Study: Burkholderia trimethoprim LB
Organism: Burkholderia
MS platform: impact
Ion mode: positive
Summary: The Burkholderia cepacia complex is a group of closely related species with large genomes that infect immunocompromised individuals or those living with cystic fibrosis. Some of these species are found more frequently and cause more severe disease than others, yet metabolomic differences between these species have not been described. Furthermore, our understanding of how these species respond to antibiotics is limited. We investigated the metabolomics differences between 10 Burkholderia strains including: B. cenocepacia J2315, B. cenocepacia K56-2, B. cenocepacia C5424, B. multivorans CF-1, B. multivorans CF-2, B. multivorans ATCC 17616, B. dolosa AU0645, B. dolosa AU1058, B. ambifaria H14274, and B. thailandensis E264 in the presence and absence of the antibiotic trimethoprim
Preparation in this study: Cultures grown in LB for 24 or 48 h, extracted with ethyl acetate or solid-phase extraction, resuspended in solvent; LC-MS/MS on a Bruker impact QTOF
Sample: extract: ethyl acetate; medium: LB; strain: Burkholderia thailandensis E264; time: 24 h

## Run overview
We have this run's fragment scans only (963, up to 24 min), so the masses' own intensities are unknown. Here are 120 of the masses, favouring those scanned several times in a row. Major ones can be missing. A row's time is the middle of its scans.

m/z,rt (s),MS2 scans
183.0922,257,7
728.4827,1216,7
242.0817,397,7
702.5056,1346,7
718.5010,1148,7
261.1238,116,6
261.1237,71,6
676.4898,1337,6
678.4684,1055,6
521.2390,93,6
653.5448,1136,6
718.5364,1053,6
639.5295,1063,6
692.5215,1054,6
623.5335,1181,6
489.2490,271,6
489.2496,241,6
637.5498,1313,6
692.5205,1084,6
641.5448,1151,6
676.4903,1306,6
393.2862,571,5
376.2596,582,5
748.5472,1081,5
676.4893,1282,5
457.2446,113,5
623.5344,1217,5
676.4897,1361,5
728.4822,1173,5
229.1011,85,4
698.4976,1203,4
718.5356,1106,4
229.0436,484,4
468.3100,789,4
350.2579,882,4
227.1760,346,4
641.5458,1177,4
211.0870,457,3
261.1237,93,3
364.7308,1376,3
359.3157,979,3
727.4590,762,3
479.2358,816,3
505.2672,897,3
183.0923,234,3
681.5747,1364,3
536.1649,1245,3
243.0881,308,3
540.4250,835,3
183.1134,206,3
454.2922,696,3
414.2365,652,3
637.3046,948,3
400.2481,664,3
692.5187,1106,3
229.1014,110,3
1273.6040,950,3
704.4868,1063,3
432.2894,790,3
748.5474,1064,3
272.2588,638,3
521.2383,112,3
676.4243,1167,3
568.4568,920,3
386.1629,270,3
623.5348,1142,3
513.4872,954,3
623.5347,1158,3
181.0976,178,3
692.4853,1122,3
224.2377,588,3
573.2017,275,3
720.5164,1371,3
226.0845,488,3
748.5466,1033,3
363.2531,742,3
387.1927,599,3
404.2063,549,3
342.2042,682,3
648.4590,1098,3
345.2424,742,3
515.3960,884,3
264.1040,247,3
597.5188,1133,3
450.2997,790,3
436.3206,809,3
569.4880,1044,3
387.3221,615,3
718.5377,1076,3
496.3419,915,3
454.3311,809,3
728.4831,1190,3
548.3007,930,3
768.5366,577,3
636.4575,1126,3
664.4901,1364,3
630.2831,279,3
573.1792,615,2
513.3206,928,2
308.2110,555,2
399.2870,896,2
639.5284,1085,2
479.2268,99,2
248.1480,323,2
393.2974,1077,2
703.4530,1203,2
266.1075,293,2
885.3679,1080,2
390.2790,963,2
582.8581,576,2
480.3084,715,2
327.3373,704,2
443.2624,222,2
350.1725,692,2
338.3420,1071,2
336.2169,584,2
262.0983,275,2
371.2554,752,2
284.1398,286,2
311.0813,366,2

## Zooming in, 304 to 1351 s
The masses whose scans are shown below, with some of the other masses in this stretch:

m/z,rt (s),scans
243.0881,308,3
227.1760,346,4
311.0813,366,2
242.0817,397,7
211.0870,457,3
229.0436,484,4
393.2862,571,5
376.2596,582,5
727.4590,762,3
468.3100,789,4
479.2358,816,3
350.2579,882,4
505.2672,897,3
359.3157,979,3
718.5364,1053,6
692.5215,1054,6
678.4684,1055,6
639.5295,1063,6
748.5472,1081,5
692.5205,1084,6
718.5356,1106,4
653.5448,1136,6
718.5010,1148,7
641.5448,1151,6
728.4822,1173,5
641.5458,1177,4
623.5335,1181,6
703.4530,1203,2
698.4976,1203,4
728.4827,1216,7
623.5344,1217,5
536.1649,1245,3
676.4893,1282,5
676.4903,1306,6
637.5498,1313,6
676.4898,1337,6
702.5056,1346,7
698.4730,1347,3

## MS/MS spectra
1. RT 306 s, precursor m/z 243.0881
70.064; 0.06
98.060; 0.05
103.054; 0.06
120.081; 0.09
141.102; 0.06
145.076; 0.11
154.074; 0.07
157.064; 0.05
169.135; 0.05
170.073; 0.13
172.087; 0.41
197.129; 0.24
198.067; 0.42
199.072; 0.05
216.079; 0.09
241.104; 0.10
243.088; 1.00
[M+H]+ of C12H10N4O2: lumichrome, Cc1cc2nc3[nH]c(=O)[nH]c(=O)c3nc2cc1C. Class: Pteridines and derivatives.
Possible structures for C12H10N4O2 [M+H]+ (probability):
- lumichrome, Cc1cc2nc3[nH]c(=O)[nH]c(=O)c3nc2cc1C (0.95)
- not listed (0.05)
Peak assignments:
- 103.054: C8H7+
- 145.076: C9H9N2+ loss of C3H2N2O2
- 157.064: C9H7N3+•
- 172.087: C10H10N3+ loss of C2HNO2
- 198.067: C11H8N3O+ loss of CH3NO
- 243.088: C12H11N4O2+ (precursor)

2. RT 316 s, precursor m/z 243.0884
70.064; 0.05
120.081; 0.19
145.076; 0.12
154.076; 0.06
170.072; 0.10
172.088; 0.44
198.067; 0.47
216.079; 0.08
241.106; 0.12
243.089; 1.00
[M+H]+ of C12H10N4O2: lumichrome, Cc1cc2nc3[nH]c(=O)[nH]c(=O)c3nc2cc1C. Class: Pteridines and derivatives.
Possible structures for C12H10N4O2 [M+H]+ (probability):
- lumichrome, Cc1cc2nc3[nH]c(=O)[nH]c(=O)c3nc2cc1C (0.92)
- not listed (0.08)
Peak assignments:
- 145.076: C9H9N2+ loss of C3H2N2O2
- 170.072: C10H8N3+ loss of C2H3NO2
- 172.088: C10H10N3+ loss of C2HNO2
- 198.067: C11H8N3O+ loss of CH3NO
- 243.089: C12H11N4O2+ (precursor)

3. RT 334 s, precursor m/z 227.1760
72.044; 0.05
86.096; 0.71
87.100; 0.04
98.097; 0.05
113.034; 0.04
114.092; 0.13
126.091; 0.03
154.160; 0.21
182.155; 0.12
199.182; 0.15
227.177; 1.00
The ion is C12H23N2O2+. Class: Carboxylic acids and derivatives.
Peak assignments:
- 72.044: C3H6NO+
- 86.096: C5H12N+
- 98.097: C6H12N+
- 113.034: C4H5N2O2+
- 114.092: C6H12NO+
- 126.091: C7H12NO+
- 154.160: C10H20N+ loss of C2H3NO2
- 182.155: C11H20NO+ loss of CH3NO
- 199.182: C11H23N2O+ loss of CO
- 227.177: C12H23N2O2+ (precursor)

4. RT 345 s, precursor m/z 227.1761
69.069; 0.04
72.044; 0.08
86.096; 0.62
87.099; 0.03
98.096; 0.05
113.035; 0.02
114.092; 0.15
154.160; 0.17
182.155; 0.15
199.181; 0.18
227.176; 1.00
The ion is C12H23N2O2+. Class: Carboxylic acids and derivatives.
Peak assignments:
- 72.044: C3H6NO+
- 86.096: C5H12N+
- 98.096: C6H12N+
- 114.092: C6H12NO+
- 154.160: C10H20N+ loss of C2H3NO2
- 182.155: C11H20NO+ loss of CH3NO
- 199.181: C11H23N2O+ loss of CO
- 227.176: C12H23N2O2+ (precursor)

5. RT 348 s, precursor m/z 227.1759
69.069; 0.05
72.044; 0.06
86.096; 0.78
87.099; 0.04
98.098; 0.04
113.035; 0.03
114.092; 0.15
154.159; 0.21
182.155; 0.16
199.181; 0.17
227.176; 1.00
The ion is C12H23N2O2+. Class: Carboxylic acids and derivatives.
Peak assignments:
- 69.069: C5H9+
- 72.044: C3H6NO+
- 86.096: C5H12N+
- 98.098: C6H12N+
- 114.092: C6H12NO+
- 154.159: C10H20N+ loss of C2H3NO2
- 182.155: C11H20NO+ loss of CH3NO
- 199.181: C11H23N2O+ loss of CO
- 227.176: C12H23N2O2+ (precursor)

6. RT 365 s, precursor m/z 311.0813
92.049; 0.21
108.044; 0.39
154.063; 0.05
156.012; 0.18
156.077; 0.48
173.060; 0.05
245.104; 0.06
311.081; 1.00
Neutral formula C12H14N4O4S ([M+H]+); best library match Sulfadimethoxine, SMILES N(c1cc(OC)nc(OC)n1)S(=O)(=O)c1ccc(N)cc1. Could also be Sulfadoxine (COc1ncnc(NS(=O)(=O)c2ccc(N)cc2)c1OC). (Benzenoids > Benzene and substituted derivatives).
Peak assignments:
- 92.049: C6H6N+
- 108.044: C6H6NO+
- 154.063: C8H10O3+•
- 156.012: C6H6NO2S+
- 156.077: C6H10N3O2+
- 245.104: C12H13N4O2+ loss of H2O2S
- 311.081: C12H15N4O4S+ (precursor)

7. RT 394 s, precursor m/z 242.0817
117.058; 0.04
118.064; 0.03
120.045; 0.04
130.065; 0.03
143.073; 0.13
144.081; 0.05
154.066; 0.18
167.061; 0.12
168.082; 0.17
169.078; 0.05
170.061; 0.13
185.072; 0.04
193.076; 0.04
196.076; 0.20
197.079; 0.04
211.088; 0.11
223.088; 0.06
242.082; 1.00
Ion C14H12NO3+, likely [M+H]+ of C14H11NO3; structure open.
Peak assignments:
- 117.058: C8H7N+•
- 118.064: C8H8N+
- 120.045: C7H6NO+
- 130.065: C9H8N+
- 143.073: C10H9N+•
- 144.081: C10H10N+ loss of C4H2O3
- 154.066: C11H8N+ loss of C3H4O3
- 168.082: C12H10N+ loss of C2H2O3
- 170.061: C11H8NO+ loss of C3H4O2
- 196.076: C13H10NO+ loss of CH2O2
- 242.082: C14H12NO3+ (precursor)

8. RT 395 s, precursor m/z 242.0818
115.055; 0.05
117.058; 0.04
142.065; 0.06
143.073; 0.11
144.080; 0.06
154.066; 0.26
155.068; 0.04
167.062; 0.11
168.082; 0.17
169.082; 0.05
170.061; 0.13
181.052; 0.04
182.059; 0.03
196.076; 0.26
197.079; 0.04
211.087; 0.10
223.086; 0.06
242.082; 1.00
Ion C14H12NO3+, likely [M+H]+ of C14H11NO3; structure open.
Peak assignments:
- 115.055: C9H7+
- 117.058: C8H7N+•
- 142.065: C10H8N+
- 143.073: C10H9N+•
- 144.080: C10H10N+ loss of C4H2O3
- 154.066: C11H8N+ loss of C3H4O3
- 168.082: C12H10N+ loss of C2H2O3
- 170.061: C11H8NO+ loss of C3H4O2
- 181.052: C12H7NO+•
- 182.059: C12H8NO+ loss of C2H4O2
- 196.076: C13H10NO+ loss of CH2O2
- 242.082: C14H12NO3+ (precursor)

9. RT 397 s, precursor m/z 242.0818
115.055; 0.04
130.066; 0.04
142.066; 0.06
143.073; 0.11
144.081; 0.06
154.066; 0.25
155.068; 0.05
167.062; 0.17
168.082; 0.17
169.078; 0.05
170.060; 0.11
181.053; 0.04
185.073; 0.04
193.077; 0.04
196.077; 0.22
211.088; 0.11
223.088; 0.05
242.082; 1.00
Ion C14H12NO3+, likely [M+H]+ of C14H11NO3; structure open.
Peak assignments:
- 115.055: C9H7+
- 130.066: C9H8N+
- 142.066: C10H8N+
- 143.073: C10H9N+•
- 144.081: C10H10N+ loss of C4H2O3
- 154.066: C11H8N+ loss of C3H4O3
- 168.082: C12H10N+ loss of C2H2O3
- 170.060: C11H8NO+ loss of C3H4O2
- 181.053: C12H7NO+•
- 196.077: C13H10NO+ loss of CH2O2
- 242.082: C14H12NO3+ (precursor)

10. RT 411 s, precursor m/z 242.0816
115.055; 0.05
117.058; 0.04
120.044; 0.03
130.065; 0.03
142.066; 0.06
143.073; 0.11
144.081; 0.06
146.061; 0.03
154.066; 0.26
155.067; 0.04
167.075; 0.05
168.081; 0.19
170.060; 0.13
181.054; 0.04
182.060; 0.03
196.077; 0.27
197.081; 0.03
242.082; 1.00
Ion C14H12NO3+, likely [M+H]+ of C14H11NO3; structure open.
Peak assignments:
- 115.055: C9H7+
- 117.058: C8H7N+•
- 120.044: C7H6NO+
- 130.065: C9H8N+
- 142.066: C10H8N+
- 143.073: C10H9N+•
- 144.081: C10H10N+ loss of C4H2O3
- 146.061: C9H8NO+ loss of C5H4O2
- 154.066: C11H8N+ loss of C3H4O3
- 168.081: C12H10N+ loss of C2H2O3
- 170.060: C11H8NO+ loss of C3H4O2
- 181.054: C12H7NO+•
- 182.060: C12H8NO+ loss of C2H4O2
- 196.077: C13H10NO+ loss of CH2O2
- 242.082: C14H12NO3+ (precursor)

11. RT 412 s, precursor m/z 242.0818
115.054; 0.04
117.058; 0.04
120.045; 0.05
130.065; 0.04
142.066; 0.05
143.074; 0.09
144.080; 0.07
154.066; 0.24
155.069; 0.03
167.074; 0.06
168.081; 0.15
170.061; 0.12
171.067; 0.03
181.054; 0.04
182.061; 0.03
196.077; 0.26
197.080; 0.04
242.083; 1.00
Ion C14H12NO3+, likely [M+H]+ of C14H11NO3; structure open.
Peak assignments:
- 115.054: C9H7+
- 117.058: C8H7N+•
- 120.045: C7H6NO+
- 130.065: C9H8N+
- 142.066: C10H8N+
- 143.074: C10H9N+•
- 154.066: C11H8N+ loss of C3H4O3
- 167.074: C12H9N+•
- 168.081: C12H10N+ loss of C2H2O3
- 170.061: C11H8NO+ loss of C3H4O2
- 171.067: C11H9NO+•
- 182.061: C12H8NO+ loss of C2H4O2
- 196.077: C13H10NO+ loss of CH2O2
- 242.083: C14H12NO3+ (precursor)

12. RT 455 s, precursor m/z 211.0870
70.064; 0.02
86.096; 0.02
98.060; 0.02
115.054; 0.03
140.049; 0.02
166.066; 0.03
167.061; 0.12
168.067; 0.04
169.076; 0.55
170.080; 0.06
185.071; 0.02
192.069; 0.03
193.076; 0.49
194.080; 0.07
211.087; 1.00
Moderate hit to 1-acetyl beta carboline, CC(=O)c1nccc2c1[nH]c1ccccc12; C13H10N2O as [M+H]+. The formula is firmer than the structure. Compound class: Alkaloids and derivatives > Harmala alkaloids.
Peak assignments:
- 166.066: C12H8N+ loss of CH3NO
- 167.061: C11H7N2+ loss of C2H4O
- 169.076: C11H9N2+ loss of C2H2O
- 185.071: C11H9N2O+ loss of C2H2
- 193.076: C13H9N2+ loss of H2O
- 211.087: C13H11N2O+ (precursor)

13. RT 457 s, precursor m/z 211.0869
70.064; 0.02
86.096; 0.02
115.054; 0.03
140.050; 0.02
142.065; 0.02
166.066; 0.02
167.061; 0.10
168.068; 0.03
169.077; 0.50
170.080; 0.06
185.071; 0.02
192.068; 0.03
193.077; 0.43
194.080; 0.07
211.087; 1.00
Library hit: 1-acetyl beta carboline; C13H10N2O; [M+H]+; CC(=O)c1nccc2c1[nH]c1ccccc12. Belongs to Alkaloids and derivatives > Harmala alkaloids.
Peak assignments:
- 166.066: C12H8N+ loss of CH3NO
- 167.061: C11H7N2+ loss of C2H4O
- 169.077: C11H9N2+ loss of C2H2O
- 185.071: C11H9N2O+ loss of C2H2
- 193.077: C13H9N2+ loss of H2O
- 211.087: C13H11N2O+ (precursor)

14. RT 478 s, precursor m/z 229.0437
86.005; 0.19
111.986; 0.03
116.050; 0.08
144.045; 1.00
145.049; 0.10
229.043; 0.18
Ion C12H9N2OS+, likely [M+H]+ of C12H8N2OS; structure open. Class: Indoles and derivatives.
Peak assignments:
- 86.005: C3H4NS+
- 116.050: C8H6N+
- 144.045: C9H6NO+ loss of C3H3NS
- 229.043: C12H9N2OS+ (precursor)

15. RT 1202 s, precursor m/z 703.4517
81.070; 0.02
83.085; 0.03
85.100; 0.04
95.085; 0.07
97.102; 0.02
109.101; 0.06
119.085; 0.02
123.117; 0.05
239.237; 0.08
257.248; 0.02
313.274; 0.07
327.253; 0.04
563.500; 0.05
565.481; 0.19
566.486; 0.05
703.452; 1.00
Ion formula probably C42H64NaO7+. Another ion of the same compound would help confirm this.
Peak assignments:
- 81.070: C6H9+
- 83.085: C6H11+
- 85.100: C6H13+
- 95.085: C7H11+
- 97.102: C7H13+
- 109.101: C8H13+
- 119.085: C9H11+
- 123.117: C9H15+
- 239.237: C16H31O+
- 257.248: C16H33O2+
- 313.274: C19H37O3+
- 703.452: C42H64NaO7+ (precursor)

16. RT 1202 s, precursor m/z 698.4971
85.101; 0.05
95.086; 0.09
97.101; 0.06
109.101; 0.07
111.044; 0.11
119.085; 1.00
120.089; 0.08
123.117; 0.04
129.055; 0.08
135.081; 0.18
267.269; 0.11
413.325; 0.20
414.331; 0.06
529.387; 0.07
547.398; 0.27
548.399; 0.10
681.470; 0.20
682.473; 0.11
Ion formula probably C42H68NO7+.
Possible structures for C42H64O7 [M+NH4]+ (probability):
- CCCCCCCCCCCCCCCCCC(=O)OCC(O)C1OC(c2ccc(C)c(C)c2)OC2COC(c3ccc(C)c(C)c3)OC21 (0.33)
- not listed (0.67)
Peak assignments:
- 85.101: C6H13+
- 95.086: C7H11+
- 97.101: C7H13+
- 109.101: C8H13+
- 111.044: C6H7O2+
- 119.085: C9H11+
- 123.117: C9H15+
- 129.055: C6H9O3+
- 135.081: C9H11O+
- 267.269: C18H35O+
- 413.325: C24H45O5+
- 529.387: C33H53O5+
- 547.398: C33H55O6+
- 681.470: C42H65O7+ loss of NH3
- 682.473: C41H64NO7+ loss of CH4

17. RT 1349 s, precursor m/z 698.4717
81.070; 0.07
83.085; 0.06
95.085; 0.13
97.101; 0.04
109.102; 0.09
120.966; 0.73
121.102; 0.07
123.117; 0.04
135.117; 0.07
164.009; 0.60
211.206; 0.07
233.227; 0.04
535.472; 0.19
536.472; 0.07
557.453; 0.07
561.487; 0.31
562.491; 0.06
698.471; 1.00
The ion is C36H70NNaO8P+.
Peak assignments:
- 81.070: C6H9+
- 83.085: C6H11+
- 95.085: C7H11+
- 97.101: C7H13+
- 109.102: C8H13+
- 121.102: C9H13+
- 123.117: C9H15+
- 135.117: C10H15+
- 164.009: C2H8NNaO4P+
- 211.206: C14H27O+
- 233.227: C17H29+
- 557.453: C34H62NaO4+
- 561.487: C34H66NaO4+
- 698.471: C36H70NNaO8P+ (precursor)

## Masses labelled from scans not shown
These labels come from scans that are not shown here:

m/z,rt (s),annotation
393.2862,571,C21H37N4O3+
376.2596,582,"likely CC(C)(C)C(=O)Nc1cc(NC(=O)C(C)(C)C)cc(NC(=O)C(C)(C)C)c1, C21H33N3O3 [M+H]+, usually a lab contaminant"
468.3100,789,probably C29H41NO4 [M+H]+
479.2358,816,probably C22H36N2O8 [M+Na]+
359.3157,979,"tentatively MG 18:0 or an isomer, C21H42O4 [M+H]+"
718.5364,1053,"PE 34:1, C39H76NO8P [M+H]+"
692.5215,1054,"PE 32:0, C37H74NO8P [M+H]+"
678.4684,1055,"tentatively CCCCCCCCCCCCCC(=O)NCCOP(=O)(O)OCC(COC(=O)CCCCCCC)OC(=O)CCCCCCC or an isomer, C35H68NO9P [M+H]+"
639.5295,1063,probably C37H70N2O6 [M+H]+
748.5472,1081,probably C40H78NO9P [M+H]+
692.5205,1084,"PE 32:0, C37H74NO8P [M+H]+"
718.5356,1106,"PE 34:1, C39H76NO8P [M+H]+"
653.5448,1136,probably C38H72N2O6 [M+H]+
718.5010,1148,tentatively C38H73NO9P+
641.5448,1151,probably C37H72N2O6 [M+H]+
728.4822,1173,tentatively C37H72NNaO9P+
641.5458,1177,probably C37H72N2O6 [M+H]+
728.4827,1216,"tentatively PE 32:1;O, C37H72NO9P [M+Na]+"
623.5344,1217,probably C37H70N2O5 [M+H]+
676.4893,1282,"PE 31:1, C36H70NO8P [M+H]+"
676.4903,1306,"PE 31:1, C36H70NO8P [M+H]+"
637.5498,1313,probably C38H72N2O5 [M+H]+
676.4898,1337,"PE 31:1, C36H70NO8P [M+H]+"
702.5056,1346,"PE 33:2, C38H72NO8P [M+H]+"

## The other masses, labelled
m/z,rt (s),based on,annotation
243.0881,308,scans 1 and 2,"lumichrome, C12H10N4O2 [M+H]+"
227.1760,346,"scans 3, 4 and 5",C12H23N2O2+
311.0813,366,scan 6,"putatively Sulfadimethoxine or an isomer, C12H14N4O4S [M+H]+, often an added standard"
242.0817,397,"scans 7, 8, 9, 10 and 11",probably C14H11NO3 [M+H]+
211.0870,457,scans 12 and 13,"putatively 1-acetyl beta carboline, C13H10N2O [M+H]+"
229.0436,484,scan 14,probably C12H8N2OS [M+H]+
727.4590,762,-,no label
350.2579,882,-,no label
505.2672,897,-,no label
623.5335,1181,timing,probably [M+H-H2O]+ of the molecule that gives 641.5458 (C37H72N2O6)
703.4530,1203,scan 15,tentatively C42H64NaO7+
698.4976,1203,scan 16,tentatively C42H68NO7+
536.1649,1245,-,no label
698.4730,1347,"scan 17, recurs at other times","C36H70NNaO8P+ (perhaps background, or a peak's tail)"

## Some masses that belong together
- At 1177 s, 2 masses probably come from one molecule, C37H72N2O6: 641.5458 [M+H]+ and 623.5335 [M+H-H2O]+.